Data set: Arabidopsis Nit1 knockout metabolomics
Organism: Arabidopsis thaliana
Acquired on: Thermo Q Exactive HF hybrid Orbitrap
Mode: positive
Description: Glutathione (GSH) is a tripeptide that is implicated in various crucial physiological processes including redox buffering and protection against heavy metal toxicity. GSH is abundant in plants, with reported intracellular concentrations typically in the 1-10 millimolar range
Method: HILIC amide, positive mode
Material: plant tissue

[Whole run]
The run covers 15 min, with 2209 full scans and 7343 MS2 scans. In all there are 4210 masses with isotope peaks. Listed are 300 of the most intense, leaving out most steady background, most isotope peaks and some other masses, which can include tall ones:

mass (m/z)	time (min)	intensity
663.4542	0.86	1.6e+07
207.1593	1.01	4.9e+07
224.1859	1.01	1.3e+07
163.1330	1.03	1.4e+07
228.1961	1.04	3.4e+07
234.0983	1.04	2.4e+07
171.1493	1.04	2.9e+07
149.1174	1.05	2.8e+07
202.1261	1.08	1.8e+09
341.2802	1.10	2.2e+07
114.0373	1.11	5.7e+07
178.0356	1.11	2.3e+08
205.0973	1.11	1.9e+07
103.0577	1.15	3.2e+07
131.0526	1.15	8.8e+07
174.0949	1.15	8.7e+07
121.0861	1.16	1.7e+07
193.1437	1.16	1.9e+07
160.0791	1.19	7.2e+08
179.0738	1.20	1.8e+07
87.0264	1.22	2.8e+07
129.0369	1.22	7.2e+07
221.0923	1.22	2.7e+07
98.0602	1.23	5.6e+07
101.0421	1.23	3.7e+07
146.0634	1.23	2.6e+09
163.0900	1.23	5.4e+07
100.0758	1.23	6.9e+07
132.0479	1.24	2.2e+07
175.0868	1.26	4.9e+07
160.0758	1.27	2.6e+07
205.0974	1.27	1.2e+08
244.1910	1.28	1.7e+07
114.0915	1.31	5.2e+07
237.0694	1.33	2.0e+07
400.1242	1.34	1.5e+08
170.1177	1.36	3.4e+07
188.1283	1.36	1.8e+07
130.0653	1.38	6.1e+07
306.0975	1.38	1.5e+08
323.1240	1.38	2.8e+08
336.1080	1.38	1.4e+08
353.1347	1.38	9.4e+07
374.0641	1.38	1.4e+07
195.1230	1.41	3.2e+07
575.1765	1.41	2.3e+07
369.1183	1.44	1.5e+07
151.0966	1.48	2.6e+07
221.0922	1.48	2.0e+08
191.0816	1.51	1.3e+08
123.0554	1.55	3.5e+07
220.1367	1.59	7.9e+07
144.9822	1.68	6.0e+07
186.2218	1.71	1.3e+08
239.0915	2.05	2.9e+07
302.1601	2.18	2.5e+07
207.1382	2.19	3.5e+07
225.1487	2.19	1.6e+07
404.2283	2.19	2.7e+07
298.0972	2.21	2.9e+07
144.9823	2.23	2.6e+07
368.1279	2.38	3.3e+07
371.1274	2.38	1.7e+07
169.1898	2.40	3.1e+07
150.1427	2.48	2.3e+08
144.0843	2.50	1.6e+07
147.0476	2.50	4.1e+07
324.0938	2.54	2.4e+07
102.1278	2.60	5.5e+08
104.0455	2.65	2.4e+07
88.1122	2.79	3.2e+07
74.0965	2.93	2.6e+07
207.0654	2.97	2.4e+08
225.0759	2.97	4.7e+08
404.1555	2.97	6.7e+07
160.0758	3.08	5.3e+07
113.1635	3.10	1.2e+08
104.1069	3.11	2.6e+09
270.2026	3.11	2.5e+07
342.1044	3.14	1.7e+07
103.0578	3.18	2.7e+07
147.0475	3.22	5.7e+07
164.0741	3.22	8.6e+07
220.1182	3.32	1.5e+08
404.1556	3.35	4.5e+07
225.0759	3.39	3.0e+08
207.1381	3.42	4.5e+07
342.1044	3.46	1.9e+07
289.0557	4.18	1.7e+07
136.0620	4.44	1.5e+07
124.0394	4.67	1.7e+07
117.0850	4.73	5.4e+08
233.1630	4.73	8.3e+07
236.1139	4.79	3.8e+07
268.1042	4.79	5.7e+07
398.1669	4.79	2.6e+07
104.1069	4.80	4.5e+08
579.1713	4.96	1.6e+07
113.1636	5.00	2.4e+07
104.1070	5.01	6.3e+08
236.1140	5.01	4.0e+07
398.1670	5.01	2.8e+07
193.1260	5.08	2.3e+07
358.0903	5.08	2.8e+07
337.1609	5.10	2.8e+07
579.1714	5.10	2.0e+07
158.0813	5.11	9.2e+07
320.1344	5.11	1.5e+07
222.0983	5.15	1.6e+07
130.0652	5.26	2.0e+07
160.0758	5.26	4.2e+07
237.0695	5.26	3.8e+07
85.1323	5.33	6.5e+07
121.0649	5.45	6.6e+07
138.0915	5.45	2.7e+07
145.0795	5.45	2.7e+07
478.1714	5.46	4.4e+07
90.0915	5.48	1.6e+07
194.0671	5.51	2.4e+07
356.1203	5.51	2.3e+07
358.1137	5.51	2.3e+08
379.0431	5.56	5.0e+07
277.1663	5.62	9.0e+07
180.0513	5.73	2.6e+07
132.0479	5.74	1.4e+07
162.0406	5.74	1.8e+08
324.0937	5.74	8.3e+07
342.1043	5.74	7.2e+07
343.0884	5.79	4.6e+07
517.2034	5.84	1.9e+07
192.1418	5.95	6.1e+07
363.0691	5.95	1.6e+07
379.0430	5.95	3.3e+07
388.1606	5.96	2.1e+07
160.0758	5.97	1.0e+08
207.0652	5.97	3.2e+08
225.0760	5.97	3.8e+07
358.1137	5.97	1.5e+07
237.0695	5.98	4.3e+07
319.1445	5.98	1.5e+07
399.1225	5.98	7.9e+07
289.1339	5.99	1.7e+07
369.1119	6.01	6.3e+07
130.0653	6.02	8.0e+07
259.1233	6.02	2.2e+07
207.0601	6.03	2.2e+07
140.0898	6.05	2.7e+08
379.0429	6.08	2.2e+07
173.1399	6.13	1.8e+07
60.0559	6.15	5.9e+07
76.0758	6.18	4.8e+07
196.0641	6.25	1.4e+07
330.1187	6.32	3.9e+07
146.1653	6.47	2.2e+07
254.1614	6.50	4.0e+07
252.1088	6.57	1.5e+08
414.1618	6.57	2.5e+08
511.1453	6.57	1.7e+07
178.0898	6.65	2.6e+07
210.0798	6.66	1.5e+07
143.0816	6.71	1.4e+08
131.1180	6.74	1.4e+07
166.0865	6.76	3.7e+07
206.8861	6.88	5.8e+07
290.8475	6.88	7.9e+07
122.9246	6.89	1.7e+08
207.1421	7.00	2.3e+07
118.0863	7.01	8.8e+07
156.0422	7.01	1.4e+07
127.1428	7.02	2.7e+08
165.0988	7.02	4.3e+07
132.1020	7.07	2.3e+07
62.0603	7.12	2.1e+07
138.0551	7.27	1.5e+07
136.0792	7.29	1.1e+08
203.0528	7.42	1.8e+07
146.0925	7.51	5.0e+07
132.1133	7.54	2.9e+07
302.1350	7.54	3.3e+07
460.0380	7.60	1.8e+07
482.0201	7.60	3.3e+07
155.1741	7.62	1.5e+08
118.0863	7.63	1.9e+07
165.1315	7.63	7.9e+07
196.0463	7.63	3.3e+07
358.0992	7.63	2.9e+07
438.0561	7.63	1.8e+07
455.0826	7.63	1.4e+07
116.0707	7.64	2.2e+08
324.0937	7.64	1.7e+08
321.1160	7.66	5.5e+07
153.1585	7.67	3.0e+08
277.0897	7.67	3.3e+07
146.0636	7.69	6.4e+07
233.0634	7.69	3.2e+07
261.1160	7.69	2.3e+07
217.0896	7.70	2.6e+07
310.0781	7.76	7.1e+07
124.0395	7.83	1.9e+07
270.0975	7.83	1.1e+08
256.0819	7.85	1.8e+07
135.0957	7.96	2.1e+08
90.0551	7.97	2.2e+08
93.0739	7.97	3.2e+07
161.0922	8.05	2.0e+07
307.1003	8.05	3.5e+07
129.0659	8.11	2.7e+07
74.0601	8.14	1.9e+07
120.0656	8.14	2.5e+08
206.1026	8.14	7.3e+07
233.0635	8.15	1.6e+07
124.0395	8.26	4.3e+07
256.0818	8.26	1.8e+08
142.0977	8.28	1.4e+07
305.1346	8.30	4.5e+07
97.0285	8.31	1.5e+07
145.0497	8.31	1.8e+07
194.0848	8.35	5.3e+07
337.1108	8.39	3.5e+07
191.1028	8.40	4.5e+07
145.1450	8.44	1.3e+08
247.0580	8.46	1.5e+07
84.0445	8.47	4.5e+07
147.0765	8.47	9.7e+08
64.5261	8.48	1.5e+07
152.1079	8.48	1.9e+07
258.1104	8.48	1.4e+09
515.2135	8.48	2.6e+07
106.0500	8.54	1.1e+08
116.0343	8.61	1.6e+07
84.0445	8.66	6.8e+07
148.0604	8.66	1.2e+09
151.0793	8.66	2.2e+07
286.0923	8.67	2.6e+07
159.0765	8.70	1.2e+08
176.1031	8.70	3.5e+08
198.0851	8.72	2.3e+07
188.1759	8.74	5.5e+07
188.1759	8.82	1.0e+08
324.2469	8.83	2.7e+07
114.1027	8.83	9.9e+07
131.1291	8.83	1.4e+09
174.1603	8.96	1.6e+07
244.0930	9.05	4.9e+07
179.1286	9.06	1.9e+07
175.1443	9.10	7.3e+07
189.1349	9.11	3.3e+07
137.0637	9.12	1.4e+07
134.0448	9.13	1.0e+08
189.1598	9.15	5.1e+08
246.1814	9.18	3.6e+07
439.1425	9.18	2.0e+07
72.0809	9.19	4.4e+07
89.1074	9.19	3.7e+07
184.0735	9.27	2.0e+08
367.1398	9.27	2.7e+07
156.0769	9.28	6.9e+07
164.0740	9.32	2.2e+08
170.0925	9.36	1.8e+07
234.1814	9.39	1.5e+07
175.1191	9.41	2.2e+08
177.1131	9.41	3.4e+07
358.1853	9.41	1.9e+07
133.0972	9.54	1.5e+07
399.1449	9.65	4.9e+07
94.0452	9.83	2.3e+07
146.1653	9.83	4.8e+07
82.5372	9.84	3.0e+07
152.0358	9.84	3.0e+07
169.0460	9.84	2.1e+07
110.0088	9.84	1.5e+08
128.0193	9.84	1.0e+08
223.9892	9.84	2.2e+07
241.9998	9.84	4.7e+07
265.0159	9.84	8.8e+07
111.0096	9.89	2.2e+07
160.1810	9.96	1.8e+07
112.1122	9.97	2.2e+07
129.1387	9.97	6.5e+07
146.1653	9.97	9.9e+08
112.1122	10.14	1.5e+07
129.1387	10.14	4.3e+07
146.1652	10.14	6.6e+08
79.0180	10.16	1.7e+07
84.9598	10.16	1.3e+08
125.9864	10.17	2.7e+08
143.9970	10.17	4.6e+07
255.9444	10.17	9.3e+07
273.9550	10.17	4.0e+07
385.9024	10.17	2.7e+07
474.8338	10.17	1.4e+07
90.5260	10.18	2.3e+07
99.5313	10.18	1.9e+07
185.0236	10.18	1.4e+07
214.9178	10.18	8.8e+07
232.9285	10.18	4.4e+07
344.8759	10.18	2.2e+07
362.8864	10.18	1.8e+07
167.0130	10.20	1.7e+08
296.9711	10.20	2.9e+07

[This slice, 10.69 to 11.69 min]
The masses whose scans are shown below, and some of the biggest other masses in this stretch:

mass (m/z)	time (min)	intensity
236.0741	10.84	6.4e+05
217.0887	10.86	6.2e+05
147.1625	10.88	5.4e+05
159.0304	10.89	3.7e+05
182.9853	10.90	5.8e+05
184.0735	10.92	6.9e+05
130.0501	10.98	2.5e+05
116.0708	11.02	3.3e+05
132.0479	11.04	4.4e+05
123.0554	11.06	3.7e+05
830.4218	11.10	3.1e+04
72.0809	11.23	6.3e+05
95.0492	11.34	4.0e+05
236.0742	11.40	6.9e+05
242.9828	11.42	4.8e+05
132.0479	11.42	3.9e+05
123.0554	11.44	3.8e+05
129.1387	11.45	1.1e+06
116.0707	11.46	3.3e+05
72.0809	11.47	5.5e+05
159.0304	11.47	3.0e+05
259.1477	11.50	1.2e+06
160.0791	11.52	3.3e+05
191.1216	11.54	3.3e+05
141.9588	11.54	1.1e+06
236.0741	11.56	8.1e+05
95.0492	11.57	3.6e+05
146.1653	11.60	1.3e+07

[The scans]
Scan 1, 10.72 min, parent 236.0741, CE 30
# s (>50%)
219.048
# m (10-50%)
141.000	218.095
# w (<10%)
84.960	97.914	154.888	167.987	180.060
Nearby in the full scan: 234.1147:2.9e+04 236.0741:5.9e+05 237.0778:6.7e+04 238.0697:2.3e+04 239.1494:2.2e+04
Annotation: Tentative composition C12H14NO2S+.
Peaks:
  m/z 219.048 C12H11O2S+ (NH3 lost)
  m/z 141.000 C6H5O2S+ (C6H9N lost)

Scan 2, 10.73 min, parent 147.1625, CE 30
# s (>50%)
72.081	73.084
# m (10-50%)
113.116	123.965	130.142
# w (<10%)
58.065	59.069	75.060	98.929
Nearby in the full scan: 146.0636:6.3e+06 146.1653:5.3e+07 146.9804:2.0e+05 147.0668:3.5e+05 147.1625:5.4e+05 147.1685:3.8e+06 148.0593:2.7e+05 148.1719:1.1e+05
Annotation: By mass alone: 72.081 C4H10N+, 58.065 C3H8N+. The spectrum may be mixed.

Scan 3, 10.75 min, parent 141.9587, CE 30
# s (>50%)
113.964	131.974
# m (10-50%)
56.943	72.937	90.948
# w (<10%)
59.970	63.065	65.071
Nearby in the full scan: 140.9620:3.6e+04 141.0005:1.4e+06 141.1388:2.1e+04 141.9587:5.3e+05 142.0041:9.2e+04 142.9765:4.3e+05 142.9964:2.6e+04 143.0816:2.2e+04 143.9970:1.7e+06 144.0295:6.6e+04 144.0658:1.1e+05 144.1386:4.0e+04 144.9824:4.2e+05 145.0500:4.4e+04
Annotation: Likely inorganic or metal-containing ion.

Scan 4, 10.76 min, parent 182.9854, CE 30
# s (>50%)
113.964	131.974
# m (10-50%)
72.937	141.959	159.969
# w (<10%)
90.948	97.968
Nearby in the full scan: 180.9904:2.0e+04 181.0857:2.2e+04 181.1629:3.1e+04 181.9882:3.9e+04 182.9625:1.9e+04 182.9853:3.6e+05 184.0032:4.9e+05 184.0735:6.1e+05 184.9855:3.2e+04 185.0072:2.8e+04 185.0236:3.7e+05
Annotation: Likely inorganic or metal-containing ion.

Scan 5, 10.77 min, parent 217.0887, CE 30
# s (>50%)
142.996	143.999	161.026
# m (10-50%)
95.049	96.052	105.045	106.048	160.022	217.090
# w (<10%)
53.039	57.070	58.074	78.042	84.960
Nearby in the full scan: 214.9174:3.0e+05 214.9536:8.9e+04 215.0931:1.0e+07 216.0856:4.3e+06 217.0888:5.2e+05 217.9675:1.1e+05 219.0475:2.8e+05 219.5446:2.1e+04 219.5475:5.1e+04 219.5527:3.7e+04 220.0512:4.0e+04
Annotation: Likely magnesium adduct ion: MgC4H16N3O4Na+.

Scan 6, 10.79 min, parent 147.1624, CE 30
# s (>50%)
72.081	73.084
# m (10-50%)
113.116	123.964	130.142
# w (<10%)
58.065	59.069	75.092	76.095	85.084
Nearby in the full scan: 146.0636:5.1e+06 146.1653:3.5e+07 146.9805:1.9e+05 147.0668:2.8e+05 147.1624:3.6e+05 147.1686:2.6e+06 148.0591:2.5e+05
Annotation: By mass alone: 72.081 C4H10N+, 58.065 C3H8N+. The spectrum may be mixed.

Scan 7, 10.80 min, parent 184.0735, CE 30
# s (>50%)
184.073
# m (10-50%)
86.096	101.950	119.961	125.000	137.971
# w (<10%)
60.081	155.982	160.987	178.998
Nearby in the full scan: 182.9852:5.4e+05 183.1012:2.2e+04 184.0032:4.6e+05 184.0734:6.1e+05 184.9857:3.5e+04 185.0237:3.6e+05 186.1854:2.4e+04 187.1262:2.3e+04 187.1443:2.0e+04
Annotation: C5H15NO4P, seen as [M]+; assigned to Phosphocholine, C[N+](C)(C)CCOP(=O)([O-])O.

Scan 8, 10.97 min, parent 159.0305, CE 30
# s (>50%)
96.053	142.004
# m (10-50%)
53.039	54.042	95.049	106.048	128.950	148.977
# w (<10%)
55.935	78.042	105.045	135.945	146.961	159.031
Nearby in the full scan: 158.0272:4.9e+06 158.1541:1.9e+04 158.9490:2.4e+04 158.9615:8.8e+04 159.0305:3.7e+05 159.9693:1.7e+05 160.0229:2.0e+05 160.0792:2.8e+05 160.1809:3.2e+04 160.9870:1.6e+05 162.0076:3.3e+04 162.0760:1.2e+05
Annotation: Precursor loses NH3 to 142.004. By mass alone: 95.049 C6H7O+, 53.039 C4H5+.

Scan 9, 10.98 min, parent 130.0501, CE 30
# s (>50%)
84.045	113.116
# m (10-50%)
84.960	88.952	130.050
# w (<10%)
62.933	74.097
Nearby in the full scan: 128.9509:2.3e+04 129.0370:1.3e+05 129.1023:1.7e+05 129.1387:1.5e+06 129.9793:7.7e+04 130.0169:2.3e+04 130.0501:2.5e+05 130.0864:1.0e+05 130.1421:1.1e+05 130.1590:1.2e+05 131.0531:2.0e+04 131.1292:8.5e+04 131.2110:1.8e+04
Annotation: Ion C5H8NO3+, likely [M+H]+ of C5H7NO3; structure open. Class: Carboxylic acids and derivatives. The spectrum may be mixed.
Peaks:
  m/z 130.050 precursor
  m/z 84.045 C4H6NO+ (CH2O2 lost)
Candidates, with the chance of each:
  Pyroglutamic acid, O=C1CCC(C(=O)O)N1 as [M+H]+, p=0.47
  glutamic acid, NC(CCC(=O)O)C(=O)O as [M+H-H2O]+, p=0.10
  4-hydroxy-2,3-dihydro-1H-pyrrole-2-carboxylic acid, O=C(O)C1CC(O)=CN1 as [M+H]+, p=0.06
  not listed, p=0.37

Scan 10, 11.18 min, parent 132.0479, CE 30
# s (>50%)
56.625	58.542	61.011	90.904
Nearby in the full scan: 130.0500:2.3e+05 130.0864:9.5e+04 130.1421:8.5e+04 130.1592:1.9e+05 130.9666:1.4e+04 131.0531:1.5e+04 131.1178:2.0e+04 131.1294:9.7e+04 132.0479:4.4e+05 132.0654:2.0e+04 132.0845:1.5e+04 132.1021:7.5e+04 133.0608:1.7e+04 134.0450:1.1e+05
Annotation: The ion is C5H10NOS+. Much of the strong signal is not assigned to this ion.

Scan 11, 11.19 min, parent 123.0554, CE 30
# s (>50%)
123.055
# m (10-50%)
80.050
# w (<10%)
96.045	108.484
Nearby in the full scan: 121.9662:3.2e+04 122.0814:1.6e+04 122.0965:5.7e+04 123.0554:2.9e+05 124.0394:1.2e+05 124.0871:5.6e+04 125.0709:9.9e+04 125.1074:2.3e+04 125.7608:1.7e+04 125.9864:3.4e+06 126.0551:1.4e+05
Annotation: C6H6N2O, seen as [M+H]+; assigned to Nicotinamide, NC(=O)c1cccnc1.
Peaks:
  m/z 123.055 precursor
  m/z 96.045 C5H6NO+ (HCN lost)
  m/z 80.050 C5H6N+ (HNCO lost)
Candidates for C6H6N2O [M+H]+, with the chance of each:
  Nicotinamide, NC(=O)c1cccnc1, p=0.91
  not listed, p=0.09

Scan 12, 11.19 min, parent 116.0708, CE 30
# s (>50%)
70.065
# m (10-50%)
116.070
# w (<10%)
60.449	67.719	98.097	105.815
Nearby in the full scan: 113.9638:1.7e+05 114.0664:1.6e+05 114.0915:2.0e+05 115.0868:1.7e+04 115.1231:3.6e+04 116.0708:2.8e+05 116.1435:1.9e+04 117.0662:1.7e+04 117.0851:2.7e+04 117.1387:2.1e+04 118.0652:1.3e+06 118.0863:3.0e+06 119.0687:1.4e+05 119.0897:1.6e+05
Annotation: [M+H]+ of C5H9NO2, probably Proline, O=C(O)C1CCCN1.
Peaks:
  m/z 116.070 precursor
  m/z 70.065 C4H8N+ pyrrolinium (proline/pyrrolidine immonium)
Candidates for C5H9NO2 [M+H]+, with the chance of each:
  Proline, O=C(O)C1CCCN1, p=0.80
  not listed, p=0.20

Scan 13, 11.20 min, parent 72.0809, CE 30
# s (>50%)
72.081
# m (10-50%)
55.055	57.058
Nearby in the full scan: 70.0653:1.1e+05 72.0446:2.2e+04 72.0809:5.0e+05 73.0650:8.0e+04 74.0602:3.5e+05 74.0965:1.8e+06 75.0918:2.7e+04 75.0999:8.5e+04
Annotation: The ion is C4H10N+. Possibly formed in the source.
Peaks:
  m/z 72.081 precursor
  m/z 55.055 C4H7+ (NH3 lost)

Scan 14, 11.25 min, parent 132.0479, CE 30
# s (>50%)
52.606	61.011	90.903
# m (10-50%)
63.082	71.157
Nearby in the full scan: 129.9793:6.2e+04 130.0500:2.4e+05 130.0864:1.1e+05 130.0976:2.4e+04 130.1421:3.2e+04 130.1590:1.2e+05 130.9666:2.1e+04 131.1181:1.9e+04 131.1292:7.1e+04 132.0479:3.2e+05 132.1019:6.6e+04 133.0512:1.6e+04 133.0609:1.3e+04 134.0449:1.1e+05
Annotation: The ion is C5H10NOS+. Much of the strong signal is not assigned to this ion.

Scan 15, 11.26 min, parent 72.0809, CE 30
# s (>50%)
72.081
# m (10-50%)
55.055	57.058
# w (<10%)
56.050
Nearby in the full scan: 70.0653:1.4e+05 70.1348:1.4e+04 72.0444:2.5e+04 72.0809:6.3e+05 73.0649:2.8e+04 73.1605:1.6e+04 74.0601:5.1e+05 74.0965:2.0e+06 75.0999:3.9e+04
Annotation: The ion is C4H10N+. Possibly formed in the source.
Peaks:
  m/z 72.081 precursor
  m/z 55.055 C4H7+ (NH3 lost)

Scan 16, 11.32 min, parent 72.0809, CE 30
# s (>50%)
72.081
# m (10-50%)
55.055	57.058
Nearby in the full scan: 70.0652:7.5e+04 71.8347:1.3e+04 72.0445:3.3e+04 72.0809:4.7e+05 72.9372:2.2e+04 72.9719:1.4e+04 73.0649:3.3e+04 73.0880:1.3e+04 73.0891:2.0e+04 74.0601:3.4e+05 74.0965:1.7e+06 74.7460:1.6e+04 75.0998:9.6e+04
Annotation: The ion is C4H10N+. Possibly formed in the source.
Peaks:
  m/z 72.081 precursor
  m/z 55.055 C4H7+ (NH3 lost)

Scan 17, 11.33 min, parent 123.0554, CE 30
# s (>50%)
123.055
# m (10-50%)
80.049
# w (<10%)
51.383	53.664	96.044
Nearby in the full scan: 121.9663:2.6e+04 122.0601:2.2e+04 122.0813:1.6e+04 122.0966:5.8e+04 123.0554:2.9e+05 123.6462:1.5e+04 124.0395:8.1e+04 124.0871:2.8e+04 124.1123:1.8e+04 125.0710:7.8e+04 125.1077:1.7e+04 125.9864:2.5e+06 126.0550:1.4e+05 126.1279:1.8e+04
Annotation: C6H6N2O, seen as [M+H]+; assigned to Nicotinamide, NC(=O)c1cccnc1. Class: Pyridines and derivatives.
Peaks:
  m/z 123.055 precursor
  m/z 96.044 C5H6NO+ (HCN lost)
  m/z 80.049 C5H6N+ (HNCO lost)
Candidates for C6H6N2O [M+H]+, with the chance of each:
  Nicotinamide, NC(=O)c1cccnc1, p=0.93
  Isonicotinamide, NC(=O)c1ccncc1, p=0.04
  not listed, p=0.03

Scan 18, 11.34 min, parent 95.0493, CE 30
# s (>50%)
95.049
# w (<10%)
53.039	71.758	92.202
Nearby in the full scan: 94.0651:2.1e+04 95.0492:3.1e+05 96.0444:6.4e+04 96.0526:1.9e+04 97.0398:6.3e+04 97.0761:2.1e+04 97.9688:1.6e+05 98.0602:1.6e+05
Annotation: The ion is C6H7O+. A better scan would help confirm this.

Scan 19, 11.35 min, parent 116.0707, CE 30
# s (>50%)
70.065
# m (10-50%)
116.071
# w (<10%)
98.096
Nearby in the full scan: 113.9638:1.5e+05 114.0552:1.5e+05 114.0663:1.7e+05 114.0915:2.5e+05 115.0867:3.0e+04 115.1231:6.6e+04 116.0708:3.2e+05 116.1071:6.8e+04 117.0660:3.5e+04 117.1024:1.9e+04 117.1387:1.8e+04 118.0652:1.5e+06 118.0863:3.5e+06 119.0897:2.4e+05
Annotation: [M+H]+ of C5H9NO2, probably Proline, O=C(O)C1CCCN1. Class: Carboxylic acids and derivatives.
Peaks:
  m/z 116.071 precursor
  m/z 70.065 C4H8N+ pyrrolinium (proline/pyrrolidine immonium)
Candidates for C5H9NO2 [M+H]+, with the chance of each:
  Proline, O=C(O)C1CCCN1, p=0.80
  not listed, p=0.20

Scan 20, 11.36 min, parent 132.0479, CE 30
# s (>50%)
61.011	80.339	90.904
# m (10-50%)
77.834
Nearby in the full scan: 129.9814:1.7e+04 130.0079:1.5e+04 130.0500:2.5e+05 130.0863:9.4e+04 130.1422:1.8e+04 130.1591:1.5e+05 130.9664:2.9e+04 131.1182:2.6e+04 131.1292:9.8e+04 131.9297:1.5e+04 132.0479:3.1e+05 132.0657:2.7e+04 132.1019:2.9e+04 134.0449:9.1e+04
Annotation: The ion is C5H10NOS+. Much of the strong signal is not assigned to this ion.

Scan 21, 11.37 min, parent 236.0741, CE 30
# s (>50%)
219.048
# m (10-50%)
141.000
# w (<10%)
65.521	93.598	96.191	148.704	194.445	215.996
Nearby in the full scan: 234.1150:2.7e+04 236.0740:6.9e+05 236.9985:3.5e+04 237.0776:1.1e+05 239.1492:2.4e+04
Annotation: The ion is C12H14NO2S+.
Peaks:
  m/z 219.048 C12H11O2S+ (NH3 lost)
  m/z 141.000 C6H5O2S+ (C6H9N lost)

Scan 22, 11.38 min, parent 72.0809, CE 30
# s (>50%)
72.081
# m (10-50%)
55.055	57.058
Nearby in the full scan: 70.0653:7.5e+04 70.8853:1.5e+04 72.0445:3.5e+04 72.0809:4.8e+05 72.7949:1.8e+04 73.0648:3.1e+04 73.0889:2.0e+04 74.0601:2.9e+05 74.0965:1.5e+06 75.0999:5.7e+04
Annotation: The ion is C4H10N+. Possibly formed in the source.
Peaks:
  m/z 72.081 precursor
  m/z 55.055 C4H7+ (NH3 lost)

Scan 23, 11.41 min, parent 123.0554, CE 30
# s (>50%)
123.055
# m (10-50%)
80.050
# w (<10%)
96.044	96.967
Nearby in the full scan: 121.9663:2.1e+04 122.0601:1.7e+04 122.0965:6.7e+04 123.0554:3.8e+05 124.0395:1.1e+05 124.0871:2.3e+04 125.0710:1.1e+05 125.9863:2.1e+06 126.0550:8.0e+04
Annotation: Tentatively Nicotinamide, NC(=O)c1cccnc1 (C6H6N2O, [M+H]+).
Peaks:
  m/z 123.055 precursor
  m/z 96.044 C5H6NO+ (HCN lost)
  m/z 80.050 C5H6N+ (HNCO lost)
Candidates for C6H6N2O [M+H]+, with the chance of each:
  Nicotinamide, NC(=O)c1cccnc1, p=0.60
  Isonicotinamide, NC(=O)c1ccncc1, p=0.17
  not listed, p=0.23

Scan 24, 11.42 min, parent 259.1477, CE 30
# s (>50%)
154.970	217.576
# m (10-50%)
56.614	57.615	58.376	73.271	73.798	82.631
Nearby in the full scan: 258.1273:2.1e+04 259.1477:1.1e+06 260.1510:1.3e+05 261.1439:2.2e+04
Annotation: Likely inorganic or metal-containing ion. A better scan would help confirm this.

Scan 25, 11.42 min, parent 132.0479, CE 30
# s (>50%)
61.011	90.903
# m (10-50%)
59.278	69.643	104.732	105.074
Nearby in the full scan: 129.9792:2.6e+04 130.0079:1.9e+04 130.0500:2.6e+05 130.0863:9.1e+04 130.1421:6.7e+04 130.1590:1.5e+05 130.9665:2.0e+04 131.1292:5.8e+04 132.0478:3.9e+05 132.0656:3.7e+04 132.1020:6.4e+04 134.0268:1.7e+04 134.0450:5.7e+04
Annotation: The ion is C5H10NOS+. Much of the strong signal is not assigned to this ion.

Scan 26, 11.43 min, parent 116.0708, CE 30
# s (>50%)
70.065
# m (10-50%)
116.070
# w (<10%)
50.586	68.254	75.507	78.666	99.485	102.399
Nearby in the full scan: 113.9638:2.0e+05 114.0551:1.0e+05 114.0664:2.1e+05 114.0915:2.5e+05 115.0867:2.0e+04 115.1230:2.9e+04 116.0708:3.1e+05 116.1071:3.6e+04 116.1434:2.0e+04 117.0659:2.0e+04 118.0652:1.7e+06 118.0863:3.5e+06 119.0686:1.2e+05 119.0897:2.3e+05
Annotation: Ion C5H10NO2+, likely [M+H]+ of C5H9NO2; structure open. Class: Carboxylic acids and derivatives. A better scan would help confirm this.
Peaks:
  m/z 116.070 precursor
  m/z 70.065 C4H8N+ (CH2O2 lost)
Candidates for C5H9NO2 [M+H]+, with the chance of each:
  Proline, O=C(O)C1CCCN1, p=0.32
  not listed, p=0.68

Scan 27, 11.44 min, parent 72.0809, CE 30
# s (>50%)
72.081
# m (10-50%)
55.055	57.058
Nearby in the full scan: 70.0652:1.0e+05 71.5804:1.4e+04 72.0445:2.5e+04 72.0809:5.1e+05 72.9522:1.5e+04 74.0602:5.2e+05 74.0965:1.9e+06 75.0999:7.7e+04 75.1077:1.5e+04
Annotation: The ion is C4H10N+. Possibly formed in the source.
Peaks:
  m/z 72.081 precursor
  m/z 55.055 C4H7+ (NH3 lost)

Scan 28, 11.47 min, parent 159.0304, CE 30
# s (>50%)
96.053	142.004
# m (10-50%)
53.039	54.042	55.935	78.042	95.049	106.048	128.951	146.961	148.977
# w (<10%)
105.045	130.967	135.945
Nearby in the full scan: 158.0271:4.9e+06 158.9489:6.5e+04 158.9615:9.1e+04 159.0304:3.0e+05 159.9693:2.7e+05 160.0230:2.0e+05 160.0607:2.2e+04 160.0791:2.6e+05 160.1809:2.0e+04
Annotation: Precursor loses NH3 to 142.004. By mass alone: 95.049 C6H7O+, 53.039 C4H5+.

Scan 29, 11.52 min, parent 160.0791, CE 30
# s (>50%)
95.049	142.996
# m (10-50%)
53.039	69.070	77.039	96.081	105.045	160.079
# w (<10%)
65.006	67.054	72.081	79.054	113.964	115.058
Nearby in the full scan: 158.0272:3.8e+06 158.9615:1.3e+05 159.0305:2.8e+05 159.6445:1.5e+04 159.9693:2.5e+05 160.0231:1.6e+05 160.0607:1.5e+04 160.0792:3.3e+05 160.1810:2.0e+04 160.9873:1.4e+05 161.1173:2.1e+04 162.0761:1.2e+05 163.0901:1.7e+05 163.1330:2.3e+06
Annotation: Tentatively 6-methylsulfinylhexanenitrile, C[S+]([O-])CCCCCC#N (C7H13NOS, [M+H]+). The spectrum may be mixed.
Peaks:
  m/z 160.079 precursor
  m/z 115.058 C6H11S+ (CH3NO lost)
  m/z 96.081 C6H10N+ (CH4OS lost)
  m/z 95.049 C6H7O+
  m/z 79.054 C6H7+
  m/z 77.039 C6H5+
  m/z 72.081 C4H10N+ (C3H4OS lost)
  m/z 69.070 C5H9+ (C2H5NOS lost)
  m/z 67.054 C5H7+ (C2H7NOS lost)
  m/z 65.006 CH5OS+ (C6H9N lost)
  m/z 53.039 C4H5+
Candidates for C7H13NOS [M+H]+, with the chance of each:
  6-methylsulfinylhexanenitrile, C[S+]([O-])CCCCCC#N, p=0.51
  6-(methylthio)hexanenitrile oxide, CSCCCCCC#[N+][O-], p=0.07
  not listed, p=0.42

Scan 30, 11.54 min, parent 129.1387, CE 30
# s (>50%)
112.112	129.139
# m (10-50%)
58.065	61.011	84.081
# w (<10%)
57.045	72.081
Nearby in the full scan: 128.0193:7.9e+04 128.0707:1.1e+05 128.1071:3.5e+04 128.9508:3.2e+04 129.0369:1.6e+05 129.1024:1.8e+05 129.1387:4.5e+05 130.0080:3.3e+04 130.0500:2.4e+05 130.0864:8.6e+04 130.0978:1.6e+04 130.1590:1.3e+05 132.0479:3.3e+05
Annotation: Ion C7H17N2+, likely [M+H]+ of C7H16N2; structure open. Class: Organonitrogen compounds.
Peaks:
  m/z 129.139 precursor
  m/z 112.112 C7H14N+ (NH3 lost)
  m/z 84.081 C5H10N+ (C2H7N lost)
  m/z 72.081 C4H10N+ (C3H7N lost)
  m/z 58.065 C3H8N+ (C4H9N lost)
  m/z 57.045 C2H5N2+ (C5H12 lost)
Candidates for C7H16N2 [M+H]+, with the chance of each:
  3-pyrrolidin-1-ylpropan-1-amine, NCCCN1CCCC1, p=0.23
  not listed, p=0.77

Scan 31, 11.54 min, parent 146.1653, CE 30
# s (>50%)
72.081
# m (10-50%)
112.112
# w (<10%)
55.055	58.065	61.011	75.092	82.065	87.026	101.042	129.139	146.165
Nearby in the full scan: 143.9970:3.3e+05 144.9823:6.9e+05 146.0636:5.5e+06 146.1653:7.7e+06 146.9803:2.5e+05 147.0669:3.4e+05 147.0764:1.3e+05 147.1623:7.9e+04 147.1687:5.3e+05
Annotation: C7H19N3, seen as [M+H]+. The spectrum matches spermidine, NCCCCNCCCN (MSI level 2). (Organonitrogen compounds).
Peaks:
  m/z 146.165 precursor
  m/z 129.139 C7H17N2+ (NH3 lost)
  m/z 75.092 C3H11N2+ (C4H9N lost)
  m/z 72.081 C4H10N+ (C3H10N2 lost)
  m/z 58.065 C3H8N+ (C4H12N2 lost)
  m/z 55.055 C4H7+

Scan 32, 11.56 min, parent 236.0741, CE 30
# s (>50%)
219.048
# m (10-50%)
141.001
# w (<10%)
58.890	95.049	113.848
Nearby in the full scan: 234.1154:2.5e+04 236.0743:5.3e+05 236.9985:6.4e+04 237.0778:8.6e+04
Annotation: C12H10O2S, seen as [M+NH4]+; assigned to Diphenylsulfone, O=S(=O)(c1ccccc1)c1ccccc1. Class: Benzene and substituted derivatives.
Peaks:
  m/z 219.048 C12H11O2S+ (NH3 lost)
  m/z 141.001 C6H5O2S+ (C6H9N lost)
  m/z 95.049 C6H7O+
Candidates for C12H10O2S [M+NH4]+, with the chance of each:
  Diphenylsulfone, O=S(=O)(c1ccccc1)c1ccccc1, p=0.95
  not listed, p=0.05

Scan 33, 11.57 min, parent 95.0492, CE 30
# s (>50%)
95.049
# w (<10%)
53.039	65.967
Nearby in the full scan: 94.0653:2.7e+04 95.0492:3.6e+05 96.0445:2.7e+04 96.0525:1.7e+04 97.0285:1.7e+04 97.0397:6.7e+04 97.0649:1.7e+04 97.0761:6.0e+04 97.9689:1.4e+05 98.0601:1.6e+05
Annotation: The ion is C6H7O+.
Peaks:
  m/z 95.049 precursor
  m/z 53.039 C4H5+ (C2H2O lost)

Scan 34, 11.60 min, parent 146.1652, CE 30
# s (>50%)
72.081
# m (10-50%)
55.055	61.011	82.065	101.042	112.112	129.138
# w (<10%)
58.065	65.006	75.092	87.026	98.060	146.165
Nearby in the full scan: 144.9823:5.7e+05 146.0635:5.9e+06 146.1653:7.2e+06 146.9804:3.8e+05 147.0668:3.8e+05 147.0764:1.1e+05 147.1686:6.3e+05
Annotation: Putatively spermidine (C7H19N3, [M+H]+): NCCCCNCCCN.
Peaks:
  m/z 146.165 precursor
  m/z 129.138 C7H17N2+ (NH3 lost)
  m/z 75.092 C3H11N2+ (C4H9N lost)
  m/z 72.081 C4H10N+ (C3H10N2 lost)
  m/z 58.065 C3H8N+ (C4H12N2 lost)
  m/z 55.055 C4H7+

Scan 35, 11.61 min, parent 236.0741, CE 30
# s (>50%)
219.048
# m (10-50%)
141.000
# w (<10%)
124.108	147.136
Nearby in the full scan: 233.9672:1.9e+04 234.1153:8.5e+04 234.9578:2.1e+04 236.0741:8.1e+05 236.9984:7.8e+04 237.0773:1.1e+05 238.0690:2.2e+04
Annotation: The ion is C12H14NO2S+.
Peaks:
  m/z 219.048 C12H11O2S+ (NH3 lost)
  m/z 141.000 C6H5O2S+ (C6H9N lost)

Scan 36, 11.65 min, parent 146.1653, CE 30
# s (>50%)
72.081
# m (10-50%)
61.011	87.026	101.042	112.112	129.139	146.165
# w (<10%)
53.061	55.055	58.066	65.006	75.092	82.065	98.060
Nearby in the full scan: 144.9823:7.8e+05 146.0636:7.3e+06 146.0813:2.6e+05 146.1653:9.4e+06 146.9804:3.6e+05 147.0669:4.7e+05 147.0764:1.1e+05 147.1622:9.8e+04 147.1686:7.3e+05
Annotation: spermidine, C7H19N3, [M+H]+, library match (level 2). SMILES NCCCCNCCCN. Compound class: Organic nitrogen compounds / Organonitrogen compounds.
Peaks:
  m/z 146.165 precursor
  m/z 129.139 C7H17N2+ (NH3 lost)
  m/z 75.092 C3H11N2+ (C4H9N lost)
  m/z 72.081 C4H10N+ (C3H10N2 lost)
  m/z 58.066 C3H8N+ (C4H12N2 lost)
  m/z 55.055 C4H7+

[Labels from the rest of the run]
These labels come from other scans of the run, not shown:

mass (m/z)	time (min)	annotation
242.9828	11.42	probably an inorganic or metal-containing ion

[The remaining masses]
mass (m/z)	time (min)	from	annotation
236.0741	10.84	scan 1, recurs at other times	tentatively C12H14NO2S+ (perhaps background, or a peak's tail)
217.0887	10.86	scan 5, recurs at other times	probably a magnesium adduct ion (perhaps background, or a peak's tail)
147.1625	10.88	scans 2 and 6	unassigned
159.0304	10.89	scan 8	unassigned
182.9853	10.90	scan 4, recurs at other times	probably an inorganic or metal-containing ion (perhaps background, or a peak's tail)
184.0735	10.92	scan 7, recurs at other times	likely Phosphocholine, C5H15NO4P [M]+ (perhaps background, or a peak's tail)
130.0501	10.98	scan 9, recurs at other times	probably C5H7NO3 [M+H]+ (the spectrum may be mixed) (perhaps background, or a peak's tail)
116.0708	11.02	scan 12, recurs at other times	likely Proline, C5H9NO2 [M+H]+ (perhaps background, or a peak's tail)
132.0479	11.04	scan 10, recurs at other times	probably C5H10NOS+ (the spectrum may be mixed) (perhaps background, or a peak's tail)
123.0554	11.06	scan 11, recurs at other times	Nicotinamide, C6H6N2O [M+H]+ (perhaps background, or a peak's tail)
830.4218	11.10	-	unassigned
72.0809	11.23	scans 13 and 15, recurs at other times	C4H10N+ (perhaps background, or a peak's tail)
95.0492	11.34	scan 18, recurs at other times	probably C6H7O+ (perhaps background, or a peak's tail)
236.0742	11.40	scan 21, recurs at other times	C12H14NO2S+ (perhaps background, or a peak's tail)
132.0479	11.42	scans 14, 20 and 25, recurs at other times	probably C5H10NOS+ (the spectrum may be mixed) (perhaps background, or a peak's tail)
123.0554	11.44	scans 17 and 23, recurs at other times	Nicotinamide, C6H6N2O [M+H]+ (perhaps background, or a peak's tail)
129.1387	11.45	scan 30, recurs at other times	probably C7H16N2 [M+H]+ (perhaps background, or a peak's tail)
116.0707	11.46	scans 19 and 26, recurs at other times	likely Proline, C5H9NO2 [M+H]+ (perhaps background, or a peak's tail)
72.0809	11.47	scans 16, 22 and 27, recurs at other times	C4H10N+ (perhaps background, or a peak's tail)
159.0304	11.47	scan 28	unassigned
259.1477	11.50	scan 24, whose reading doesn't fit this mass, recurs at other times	unassigned (perhaps background, or a peak's tail)
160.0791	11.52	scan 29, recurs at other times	tentatively 6-methylsulfinylhexanenitrile, C7H13NOS [M+H]+ (the spectrum may be mixed) (perhaps background, or a peak's tail)
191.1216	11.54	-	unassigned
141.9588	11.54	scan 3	probably an inorganic or metal-containing ion
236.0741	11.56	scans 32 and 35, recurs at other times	Diphenylsulfone, C12H10O2S [M+NH4]+, usually a lab contaminant (perhaps background, or a peak's tail)
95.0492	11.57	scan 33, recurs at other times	C6H7O+ (perhaps background, or a peak's tail)
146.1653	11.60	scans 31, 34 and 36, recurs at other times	putatively spermidine, C7H19N3 [M+H]+ (perhaps background, or a peak's tail)